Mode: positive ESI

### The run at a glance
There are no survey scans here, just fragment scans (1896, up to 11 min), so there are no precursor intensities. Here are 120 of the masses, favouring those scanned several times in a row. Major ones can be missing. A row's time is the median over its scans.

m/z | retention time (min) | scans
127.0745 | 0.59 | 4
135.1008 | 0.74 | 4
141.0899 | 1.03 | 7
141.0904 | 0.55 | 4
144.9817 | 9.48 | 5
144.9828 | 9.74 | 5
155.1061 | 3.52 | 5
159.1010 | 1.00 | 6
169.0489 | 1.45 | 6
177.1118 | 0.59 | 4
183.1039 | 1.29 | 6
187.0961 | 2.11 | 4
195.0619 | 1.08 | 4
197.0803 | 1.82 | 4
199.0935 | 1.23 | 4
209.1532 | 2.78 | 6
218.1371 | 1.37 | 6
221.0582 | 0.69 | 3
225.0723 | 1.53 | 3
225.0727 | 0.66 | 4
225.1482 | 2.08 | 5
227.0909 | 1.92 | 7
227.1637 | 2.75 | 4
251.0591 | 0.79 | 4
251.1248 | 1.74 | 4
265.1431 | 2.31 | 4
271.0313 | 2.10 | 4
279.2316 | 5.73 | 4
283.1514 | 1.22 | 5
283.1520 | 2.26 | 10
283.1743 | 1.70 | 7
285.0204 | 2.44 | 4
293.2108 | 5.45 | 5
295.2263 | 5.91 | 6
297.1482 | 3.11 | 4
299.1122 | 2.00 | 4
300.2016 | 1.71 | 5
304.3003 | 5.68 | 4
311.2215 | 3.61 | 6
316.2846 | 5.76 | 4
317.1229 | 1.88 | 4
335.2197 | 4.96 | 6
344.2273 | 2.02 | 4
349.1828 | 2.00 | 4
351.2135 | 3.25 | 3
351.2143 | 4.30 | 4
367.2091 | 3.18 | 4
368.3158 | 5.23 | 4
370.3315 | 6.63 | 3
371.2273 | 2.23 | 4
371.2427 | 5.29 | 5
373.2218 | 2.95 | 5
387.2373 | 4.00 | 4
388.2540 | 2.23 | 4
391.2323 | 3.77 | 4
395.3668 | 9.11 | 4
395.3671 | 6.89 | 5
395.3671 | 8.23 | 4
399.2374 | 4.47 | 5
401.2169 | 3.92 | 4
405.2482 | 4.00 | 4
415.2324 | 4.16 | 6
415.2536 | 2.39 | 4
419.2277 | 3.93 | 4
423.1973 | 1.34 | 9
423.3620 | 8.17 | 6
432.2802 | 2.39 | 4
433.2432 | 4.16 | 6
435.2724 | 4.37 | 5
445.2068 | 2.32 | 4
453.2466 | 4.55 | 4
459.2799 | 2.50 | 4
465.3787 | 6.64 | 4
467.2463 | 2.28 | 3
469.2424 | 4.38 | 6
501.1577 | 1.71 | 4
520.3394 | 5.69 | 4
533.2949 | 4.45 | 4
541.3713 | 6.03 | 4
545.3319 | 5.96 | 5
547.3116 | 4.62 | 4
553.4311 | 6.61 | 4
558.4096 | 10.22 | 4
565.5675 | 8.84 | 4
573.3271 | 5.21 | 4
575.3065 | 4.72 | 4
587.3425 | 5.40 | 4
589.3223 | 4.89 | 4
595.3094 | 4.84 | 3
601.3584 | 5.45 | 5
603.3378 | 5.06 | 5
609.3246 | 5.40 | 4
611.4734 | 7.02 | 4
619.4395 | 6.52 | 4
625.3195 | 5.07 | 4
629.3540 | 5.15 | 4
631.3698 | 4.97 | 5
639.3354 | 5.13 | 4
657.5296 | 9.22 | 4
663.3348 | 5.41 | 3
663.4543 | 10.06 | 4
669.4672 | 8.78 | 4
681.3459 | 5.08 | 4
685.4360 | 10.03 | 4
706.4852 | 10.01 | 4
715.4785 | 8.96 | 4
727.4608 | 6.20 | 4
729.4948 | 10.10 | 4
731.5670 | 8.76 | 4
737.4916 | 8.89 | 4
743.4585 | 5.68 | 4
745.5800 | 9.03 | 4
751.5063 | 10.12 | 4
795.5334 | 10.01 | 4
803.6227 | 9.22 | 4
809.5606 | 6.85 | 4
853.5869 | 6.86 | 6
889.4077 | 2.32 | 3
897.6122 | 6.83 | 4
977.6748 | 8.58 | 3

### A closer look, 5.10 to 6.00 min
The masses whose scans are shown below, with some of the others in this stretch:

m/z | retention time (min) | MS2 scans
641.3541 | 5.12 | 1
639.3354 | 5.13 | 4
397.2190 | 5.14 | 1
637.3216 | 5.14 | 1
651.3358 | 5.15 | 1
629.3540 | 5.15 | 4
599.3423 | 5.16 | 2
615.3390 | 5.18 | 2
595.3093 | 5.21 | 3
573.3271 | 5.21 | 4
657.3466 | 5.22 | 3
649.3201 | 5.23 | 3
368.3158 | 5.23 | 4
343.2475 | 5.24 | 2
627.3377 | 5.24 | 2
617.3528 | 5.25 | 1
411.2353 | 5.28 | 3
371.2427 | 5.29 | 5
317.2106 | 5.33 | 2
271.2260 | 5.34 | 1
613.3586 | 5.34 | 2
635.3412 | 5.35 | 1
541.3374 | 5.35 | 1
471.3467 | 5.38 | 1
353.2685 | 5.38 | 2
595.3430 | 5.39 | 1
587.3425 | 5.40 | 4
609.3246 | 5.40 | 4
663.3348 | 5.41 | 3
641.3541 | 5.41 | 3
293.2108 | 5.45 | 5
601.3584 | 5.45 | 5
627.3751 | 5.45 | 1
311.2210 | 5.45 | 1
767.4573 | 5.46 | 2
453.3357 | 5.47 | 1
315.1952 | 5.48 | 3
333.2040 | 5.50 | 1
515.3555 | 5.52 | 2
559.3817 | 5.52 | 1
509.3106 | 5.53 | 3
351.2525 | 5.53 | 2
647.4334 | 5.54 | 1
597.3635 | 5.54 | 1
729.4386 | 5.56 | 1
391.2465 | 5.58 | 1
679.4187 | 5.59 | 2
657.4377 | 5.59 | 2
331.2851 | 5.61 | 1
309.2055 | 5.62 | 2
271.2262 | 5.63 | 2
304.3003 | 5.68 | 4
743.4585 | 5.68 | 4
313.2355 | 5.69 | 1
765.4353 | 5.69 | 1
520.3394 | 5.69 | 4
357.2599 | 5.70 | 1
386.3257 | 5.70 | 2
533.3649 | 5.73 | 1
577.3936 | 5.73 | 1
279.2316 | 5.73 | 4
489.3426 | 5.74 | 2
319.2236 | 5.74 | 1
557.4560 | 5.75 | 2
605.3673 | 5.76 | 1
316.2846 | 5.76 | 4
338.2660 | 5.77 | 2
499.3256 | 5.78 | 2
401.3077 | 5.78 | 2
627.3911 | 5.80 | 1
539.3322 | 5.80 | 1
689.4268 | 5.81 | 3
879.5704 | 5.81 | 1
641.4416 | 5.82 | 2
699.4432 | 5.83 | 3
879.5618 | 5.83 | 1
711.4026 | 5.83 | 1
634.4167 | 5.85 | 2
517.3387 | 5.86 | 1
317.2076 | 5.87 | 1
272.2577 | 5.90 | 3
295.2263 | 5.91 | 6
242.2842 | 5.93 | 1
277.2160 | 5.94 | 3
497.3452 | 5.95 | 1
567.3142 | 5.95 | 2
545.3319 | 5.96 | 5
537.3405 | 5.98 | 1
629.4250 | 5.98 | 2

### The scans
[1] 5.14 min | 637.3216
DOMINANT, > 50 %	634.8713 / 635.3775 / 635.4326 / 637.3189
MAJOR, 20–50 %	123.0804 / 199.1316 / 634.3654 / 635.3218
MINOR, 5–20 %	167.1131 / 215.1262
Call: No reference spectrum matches. No formula scored well. By mass alone: 123.0804 C8H11O+.

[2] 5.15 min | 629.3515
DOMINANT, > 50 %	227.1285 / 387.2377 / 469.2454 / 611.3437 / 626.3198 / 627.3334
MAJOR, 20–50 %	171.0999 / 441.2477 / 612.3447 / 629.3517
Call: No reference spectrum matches. No formula scored well.

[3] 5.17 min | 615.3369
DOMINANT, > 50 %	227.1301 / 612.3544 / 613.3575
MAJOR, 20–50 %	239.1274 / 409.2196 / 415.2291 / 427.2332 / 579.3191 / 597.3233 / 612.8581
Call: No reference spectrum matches. No formula scored well. Losses from the precursor: H2O to 597.3233.

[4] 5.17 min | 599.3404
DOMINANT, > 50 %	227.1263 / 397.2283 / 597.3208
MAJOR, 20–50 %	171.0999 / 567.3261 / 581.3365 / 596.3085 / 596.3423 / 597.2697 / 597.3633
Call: Tentative composition C31H51O11+. Another ion of the same compound would help confirm this.

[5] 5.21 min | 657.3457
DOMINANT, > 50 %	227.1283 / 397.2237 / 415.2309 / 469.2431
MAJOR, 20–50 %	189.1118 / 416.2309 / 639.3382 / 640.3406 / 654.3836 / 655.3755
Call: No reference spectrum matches. Tentative formulas, best first: C38H49N4O4S+ 0.09.

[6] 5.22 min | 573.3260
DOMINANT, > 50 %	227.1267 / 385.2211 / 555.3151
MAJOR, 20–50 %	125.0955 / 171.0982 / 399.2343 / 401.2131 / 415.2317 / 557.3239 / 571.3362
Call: Tentative composition C30H45N4O7+. A better scan would help confirm this.
Fragment ions: 125.0955: C8H13O+ | 227.1267: C12H19O4+ | 399.2343: C19H33N3O6+• | 401.2131: C18H31N3O7+• | 415.2317: C22H31N4O4+ (C8H14O3 lost) | 555.3151: C30H43N4O6+ (H2O lost)

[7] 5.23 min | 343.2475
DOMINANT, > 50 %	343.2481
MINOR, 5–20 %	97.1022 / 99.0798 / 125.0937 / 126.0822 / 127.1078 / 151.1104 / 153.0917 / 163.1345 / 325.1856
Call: Tentative composition C19H35O5+. A better scan would help confirm this.

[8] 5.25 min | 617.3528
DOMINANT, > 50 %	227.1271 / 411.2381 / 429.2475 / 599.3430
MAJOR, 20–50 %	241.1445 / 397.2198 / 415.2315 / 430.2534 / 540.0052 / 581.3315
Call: Tentative composition C31H53O12+.

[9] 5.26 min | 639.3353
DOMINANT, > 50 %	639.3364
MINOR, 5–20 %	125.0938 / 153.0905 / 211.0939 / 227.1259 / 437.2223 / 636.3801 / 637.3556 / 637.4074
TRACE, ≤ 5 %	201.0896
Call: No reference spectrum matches. No formula scored well.

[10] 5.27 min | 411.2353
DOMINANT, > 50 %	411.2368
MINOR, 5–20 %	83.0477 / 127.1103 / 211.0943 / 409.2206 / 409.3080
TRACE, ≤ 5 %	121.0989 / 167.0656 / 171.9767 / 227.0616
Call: Tentative composition C22H35O7+. A better scan would help confirm this.

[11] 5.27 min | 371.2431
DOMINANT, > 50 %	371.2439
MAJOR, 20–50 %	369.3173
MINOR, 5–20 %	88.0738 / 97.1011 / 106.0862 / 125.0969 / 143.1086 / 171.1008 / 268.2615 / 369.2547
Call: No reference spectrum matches. No formula scored well. By mass alone: 171.1008 C9H15O3+, 106.0862 C4H12NO2+, 97.1011 C7H13+.

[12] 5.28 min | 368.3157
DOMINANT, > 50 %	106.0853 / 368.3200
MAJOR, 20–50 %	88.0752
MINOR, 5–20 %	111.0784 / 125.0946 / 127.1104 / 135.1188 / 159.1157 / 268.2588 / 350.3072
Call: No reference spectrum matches. Tentative formulas, best first: C22H42NO3+ 0.84. Top candidate: [M+H]+ of C22H41NO3. Assuming C22H42NO3+: assigned product ions: 159.1157 C12H15+, 127.1104 C8H15O+, 125.0946 C8H13O+, 106.0853 C4H12NO2+, 88.0752 C4H10NO+.

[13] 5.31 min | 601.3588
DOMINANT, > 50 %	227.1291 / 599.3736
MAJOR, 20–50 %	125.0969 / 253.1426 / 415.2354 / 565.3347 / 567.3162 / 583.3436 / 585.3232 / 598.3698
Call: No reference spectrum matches. No formula scored well. Losses from the precursor: 2 H2O to 565.3347.

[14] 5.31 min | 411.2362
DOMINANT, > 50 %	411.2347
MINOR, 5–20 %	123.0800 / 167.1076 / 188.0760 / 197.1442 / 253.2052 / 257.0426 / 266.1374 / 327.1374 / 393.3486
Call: Tentative composition C22H35O7+. A better scan would help confirm this.

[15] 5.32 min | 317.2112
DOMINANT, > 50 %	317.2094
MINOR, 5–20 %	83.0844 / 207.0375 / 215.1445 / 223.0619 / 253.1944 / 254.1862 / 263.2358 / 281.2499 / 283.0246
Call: Tentative composition C20H29O3+.

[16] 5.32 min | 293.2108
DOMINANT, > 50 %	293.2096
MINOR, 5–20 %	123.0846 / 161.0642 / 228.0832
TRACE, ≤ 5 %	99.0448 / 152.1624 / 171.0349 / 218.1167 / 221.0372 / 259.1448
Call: Tentative composition C18H29O3+. A better scan would help confirm this.

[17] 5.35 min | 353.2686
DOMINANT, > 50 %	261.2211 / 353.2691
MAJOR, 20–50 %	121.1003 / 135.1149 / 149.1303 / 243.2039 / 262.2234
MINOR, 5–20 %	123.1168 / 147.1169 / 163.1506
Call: A weak lead: MG 18:3, C21H36O4, [M+H]+.
Fragment ions: 121.1003: C9H13+ | 123.1168: C9H15+ | 147.1169: C11H15+ | 261.2211: C18H29O+ (C3H8O3 lost) | 353.2691: precursor

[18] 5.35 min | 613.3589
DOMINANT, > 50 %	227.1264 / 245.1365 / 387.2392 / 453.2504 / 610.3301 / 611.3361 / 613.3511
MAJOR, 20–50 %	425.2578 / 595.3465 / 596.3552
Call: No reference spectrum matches. No formula scored well. Losses from the precursor: H2O to 595.3465.

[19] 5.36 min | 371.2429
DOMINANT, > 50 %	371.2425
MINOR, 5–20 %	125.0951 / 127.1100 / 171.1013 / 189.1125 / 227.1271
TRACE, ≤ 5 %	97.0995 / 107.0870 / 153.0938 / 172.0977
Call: Tentative composition C20H35O6+. A better scan would help confirm this.

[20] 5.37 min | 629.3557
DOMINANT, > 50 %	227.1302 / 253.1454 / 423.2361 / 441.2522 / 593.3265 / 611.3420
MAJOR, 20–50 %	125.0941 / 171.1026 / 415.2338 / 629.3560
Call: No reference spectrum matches. No formula scored well. Losses from the precursor: H2O to 611.3420.

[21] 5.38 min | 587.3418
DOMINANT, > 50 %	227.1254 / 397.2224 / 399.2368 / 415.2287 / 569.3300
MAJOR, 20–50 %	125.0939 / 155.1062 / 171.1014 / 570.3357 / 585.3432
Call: Tentative composition C30H51O11+. A better scan would help confirm this.

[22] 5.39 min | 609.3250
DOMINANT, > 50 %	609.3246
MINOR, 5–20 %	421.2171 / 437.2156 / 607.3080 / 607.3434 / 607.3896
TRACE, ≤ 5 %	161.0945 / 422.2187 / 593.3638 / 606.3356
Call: Tentative composition C30H50NaO11+. Another ion of the same compound would help confirm this.

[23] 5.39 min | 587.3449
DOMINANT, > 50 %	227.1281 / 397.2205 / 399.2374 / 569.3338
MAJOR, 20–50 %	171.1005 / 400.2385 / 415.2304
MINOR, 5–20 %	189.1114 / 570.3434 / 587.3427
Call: Tentative composition C30H51O11+. A better scan would help confirm this.

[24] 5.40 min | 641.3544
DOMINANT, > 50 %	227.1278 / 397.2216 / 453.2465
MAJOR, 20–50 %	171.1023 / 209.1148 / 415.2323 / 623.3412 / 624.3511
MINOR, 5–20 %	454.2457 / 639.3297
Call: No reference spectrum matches. Tentative formulas, best first: C34H49N4O8+ 0.25; C37H50N2NaO6+ 0.10. Losses from the precursor: H2O to 623.3412.

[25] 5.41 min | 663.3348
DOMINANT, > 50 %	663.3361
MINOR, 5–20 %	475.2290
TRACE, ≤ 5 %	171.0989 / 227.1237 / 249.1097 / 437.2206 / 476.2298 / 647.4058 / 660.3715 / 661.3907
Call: Tentative composition C33H52NaO12+. A better scan would help confirm this.

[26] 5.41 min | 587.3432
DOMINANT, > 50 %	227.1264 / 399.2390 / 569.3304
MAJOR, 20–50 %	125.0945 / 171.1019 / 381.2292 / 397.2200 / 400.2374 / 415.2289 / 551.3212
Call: Tentative composition C30H51O11+. A better scan would help confirm this.

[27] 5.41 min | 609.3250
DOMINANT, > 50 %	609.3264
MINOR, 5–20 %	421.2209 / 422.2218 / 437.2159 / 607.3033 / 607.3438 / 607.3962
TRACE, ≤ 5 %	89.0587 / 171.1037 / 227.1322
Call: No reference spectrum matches. No formula scored well. By mass alone: 89.0587 C4H9O2+. Often a marker: 89.0587 (polyethylene glycol unit); isomers are possible.

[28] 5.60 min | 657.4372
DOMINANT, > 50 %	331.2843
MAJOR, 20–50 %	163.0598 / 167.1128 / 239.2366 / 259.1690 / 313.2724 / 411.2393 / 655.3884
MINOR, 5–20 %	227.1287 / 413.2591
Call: Tentative composition C39H61O8+. Another ion of the same compound would help confirm this.

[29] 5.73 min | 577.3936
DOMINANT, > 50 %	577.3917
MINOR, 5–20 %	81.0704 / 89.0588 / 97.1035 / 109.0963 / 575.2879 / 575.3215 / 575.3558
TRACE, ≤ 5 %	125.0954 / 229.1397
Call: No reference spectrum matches. No formula scored well. By mass alone: 125.0954 C8H13O+, 89.0588 C4H9O2+. Often a marker: 89.0588 (polyethylene glycol unit); isomers are possible.

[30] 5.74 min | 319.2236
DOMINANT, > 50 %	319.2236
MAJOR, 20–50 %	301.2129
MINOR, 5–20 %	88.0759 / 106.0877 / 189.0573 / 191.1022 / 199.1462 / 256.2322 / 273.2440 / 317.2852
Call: Tentative composition C18H32NaO3+. A better scan would help confirm this.

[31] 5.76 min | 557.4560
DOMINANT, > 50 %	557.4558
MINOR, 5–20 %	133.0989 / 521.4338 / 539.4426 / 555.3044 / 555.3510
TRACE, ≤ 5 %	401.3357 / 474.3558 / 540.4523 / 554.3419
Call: Composition C36H61O4+; not identified further.

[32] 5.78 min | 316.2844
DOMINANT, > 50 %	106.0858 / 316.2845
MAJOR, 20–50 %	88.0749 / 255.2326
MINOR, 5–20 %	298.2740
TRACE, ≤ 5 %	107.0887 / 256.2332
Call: Likely N,N-bis(2-hydroxyethyl)tetradecanamide, CCCCCCCCCCCCCC(=O)N(CCO)CCO or a close isomer (C18H37NO3, [M+H]+).
Fragment ions: 88.0749: C4H10NO+ | 106.0858: C4H12NO2+ | 298.2740: C18H36NO2+ (H2O lost) | 316.2845: precursor

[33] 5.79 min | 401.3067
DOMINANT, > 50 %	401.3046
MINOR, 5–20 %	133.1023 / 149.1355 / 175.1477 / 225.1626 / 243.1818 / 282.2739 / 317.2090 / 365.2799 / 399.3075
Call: Tentative composition C26H41O3+. A better scan would help confirm this.

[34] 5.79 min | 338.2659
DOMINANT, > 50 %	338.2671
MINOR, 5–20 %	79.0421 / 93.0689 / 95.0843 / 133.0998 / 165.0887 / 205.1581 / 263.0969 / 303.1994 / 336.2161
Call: Elutes with scan 32, and the two masses fit one molecule, C18H37NO3, as [M+H]+ there and [M+Na]+ here. So this ion is probably C18H37NNaO3+.

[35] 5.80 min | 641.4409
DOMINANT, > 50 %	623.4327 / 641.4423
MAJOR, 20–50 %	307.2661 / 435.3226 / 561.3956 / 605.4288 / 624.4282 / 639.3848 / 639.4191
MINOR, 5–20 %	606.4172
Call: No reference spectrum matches. No formula scored well.

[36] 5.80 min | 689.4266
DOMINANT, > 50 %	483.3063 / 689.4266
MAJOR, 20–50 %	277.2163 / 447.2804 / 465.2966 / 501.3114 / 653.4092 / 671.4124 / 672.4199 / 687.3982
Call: Tentative composition C39H61O10+. A better scan would help confirm this.

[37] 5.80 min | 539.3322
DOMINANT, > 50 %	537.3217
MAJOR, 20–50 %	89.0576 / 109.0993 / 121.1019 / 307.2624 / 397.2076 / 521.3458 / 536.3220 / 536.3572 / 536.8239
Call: Tentative composition C31H48NaO6+. A better scan would help confirm this.

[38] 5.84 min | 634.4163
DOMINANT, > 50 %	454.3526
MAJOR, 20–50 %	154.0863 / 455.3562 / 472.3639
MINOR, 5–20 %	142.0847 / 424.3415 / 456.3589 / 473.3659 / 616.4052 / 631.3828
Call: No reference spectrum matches. No formula scored well. Losses from the precursor: H2O to 616.4052, C6H10O5 to 472.3639, C6H12O6 to 454.3526. By mass alone: 154.0863 C8H12NO2+.

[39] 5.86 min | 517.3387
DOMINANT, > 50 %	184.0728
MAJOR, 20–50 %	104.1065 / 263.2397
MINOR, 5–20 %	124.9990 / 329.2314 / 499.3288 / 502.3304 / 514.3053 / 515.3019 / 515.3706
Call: A weak lead: SM 21:3;O2, C26H49N2O6P, [M+H]+.
Fragment ions: 104.1065: C5H14NO+ | 124.9990: C2H6O4P+ | 184.0728: C5H15NO4P+ | 499.3288: C26H48N2O5P+ (H2O lost)

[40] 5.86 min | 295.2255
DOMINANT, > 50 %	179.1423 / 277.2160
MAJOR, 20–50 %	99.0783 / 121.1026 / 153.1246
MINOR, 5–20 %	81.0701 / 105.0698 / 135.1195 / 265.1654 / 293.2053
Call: Tentative composition C18H31O3+.

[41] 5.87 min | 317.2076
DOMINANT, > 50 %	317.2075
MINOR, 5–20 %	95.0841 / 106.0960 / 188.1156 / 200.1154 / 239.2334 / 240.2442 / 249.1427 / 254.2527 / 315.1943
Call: Tentative composition C18H30NaO3+. A better scan would help confirm this.

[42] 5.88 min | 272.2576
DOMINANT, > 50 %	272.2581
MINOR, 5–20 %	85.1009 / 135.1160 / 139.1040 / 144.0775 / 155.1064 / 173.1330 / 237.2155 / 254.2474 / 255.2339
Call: Tentative composition C16H34NO2+.

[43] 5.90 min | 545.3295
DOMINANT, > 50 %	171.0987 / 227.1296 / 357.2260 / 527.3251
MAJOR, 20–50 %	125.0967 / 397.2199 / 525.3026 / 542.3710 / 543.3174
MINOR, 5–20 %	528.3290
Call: Tentative composition C28H49O10+. A better scan would help confirm this.

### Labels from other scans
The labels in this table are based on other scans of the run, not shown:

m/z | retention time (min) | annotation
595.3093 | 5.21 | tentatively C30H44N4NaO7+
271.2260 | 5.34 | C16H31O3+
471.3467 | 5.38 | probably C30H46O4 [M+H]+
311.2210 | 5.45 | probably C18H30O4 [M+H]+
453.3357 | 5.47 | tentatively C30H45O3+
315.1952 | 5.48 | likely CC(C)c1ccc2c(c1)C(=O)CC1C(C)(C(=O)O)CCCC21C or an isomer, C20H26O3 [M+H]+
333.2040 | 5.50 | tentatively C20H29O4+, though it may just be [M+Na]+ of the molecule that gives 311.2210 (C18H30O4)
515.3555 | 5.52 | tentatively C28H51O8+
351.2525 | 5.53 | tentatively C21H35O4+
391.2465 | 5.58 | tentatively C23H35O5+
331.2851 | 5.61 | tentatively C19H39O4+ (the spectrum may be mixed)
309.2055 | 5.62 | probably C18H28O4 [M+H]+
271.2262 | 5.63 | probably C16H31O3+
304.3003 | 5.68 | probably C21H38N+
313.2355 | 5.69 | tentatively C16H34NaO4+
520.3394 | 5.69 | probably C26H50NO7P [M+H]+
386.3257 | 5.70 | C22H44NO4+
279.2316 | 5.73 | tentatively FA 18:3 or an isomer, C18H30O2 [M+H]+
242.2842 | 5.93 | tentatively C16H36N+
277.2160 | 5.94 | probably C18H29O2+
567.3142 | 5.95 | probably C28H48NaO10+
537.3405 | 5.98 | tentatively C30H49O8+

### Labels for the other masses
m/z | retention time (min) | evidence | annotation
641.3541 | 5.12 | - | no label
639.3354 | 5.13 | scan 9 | no label
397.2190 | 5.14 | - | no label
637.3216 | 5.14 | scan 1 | no label
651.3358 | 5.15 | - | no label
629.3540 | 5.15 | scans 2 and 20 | no label
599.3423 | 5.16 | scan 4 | tentatively C31H51O11+
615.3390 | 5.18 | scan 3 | no label
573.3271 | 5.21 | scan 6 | tentatively C30H45N4O7+
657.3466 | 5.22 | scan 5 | no label
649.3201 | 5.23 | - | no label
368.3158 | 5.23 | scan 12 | no label
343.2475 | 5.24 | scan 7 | tentatively C19H35O5+
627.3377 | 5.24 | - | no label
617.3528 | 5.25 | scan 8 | tentatively C31H53O12+
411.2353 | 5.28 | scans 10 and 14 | tentatively C22H35O7+
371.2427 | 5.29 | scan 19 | tentatively C20H35O6+
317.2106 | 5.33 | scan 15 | tentatively C20H29O3+
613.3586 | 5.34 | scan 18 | no label
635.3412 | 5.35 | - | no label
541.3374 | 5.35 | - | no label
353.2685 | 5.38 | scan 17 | tentatively MG 18:3, C21H36O4 [M+H]+
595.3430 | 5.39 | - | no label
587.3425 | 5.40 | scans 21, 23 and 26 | tentatively C30H51O11+
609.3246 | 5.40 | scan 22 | tentatively C30H50NaO11+
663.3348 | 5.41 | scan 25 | tentatively C33H52NaO12+
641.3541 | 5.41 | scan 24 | no label
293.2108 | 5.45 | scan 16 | tentatively C18H29O3+
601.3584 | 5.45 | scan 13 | no label
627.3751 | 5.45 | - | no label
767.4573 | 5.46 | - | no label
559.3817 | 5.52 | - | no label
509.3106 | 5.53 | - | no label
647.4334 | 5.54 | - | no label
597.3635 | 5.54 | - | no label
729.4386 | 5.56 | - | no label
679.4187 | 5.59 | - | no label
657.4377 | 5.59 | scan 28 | tentatively C39H61O8+
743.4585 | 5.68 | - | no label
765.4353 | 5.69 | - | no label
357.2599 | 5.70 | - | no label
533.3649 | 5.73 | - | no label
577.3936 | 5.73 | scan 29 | no label
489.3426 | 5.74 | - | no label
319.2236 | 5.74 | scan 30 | tentatively C18H32NaO3+
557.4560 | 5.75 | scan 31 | probably C36H61O4+
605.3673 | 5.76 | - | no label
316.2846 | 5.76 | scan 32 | likely N,N-bis(2-hydroxyethyl)tetradecanamide or an isomer, C18H37NO3 [M+H]+, usually a lab contaminant
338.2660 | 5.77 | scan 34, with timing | probably [M+Na]+ of the molecule that gives 316.2846 (likely N,N-bis(2-hydroxyethyl)tetradecanamide or an isomer), usually a lab contaminant
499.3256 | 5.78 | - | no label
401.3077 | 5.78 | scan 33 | tentatively C26H41O3+
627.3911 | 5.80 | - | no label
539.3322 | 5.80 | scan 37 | tentatively C31H48NaO6+
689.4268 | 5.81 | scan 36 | tentatively C39H61O10+
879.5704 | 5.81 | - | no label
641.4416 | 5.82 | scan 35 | no label
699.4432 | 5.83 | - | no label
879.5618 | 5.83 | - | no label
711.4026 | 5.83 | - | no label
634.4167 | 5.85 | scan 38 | no label
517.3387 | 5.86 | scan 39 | tentatively SM 21:3;O2, C26H49N2O6P [M+H]+
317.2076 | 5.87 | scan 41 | tentatively C18H30NaO3+
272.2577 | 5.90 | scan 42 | tentatively C16H34NO2+
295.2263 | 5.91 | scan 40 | tentatively C18H31O3+
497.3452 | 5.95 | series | likely a PEG-type polymer or detergent, one of a series 44.026 Da apart in neutral mass
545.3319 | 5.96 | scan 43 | tentatively C28H49O10+
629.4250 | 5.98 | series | likely a PEG-type polymer or detergent, one of a series 44.026 Da apart in neutral mass

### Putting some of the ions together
- At 5.76 min, 2 masses probably come from one molecule, likely N,N-bis(2-hydroxyethyl)tetradecanamide or an isomer (C18H37NO3), usually a lab contaminant: 316.2846 [M+H]+ and 338.2660 [M+Na]+.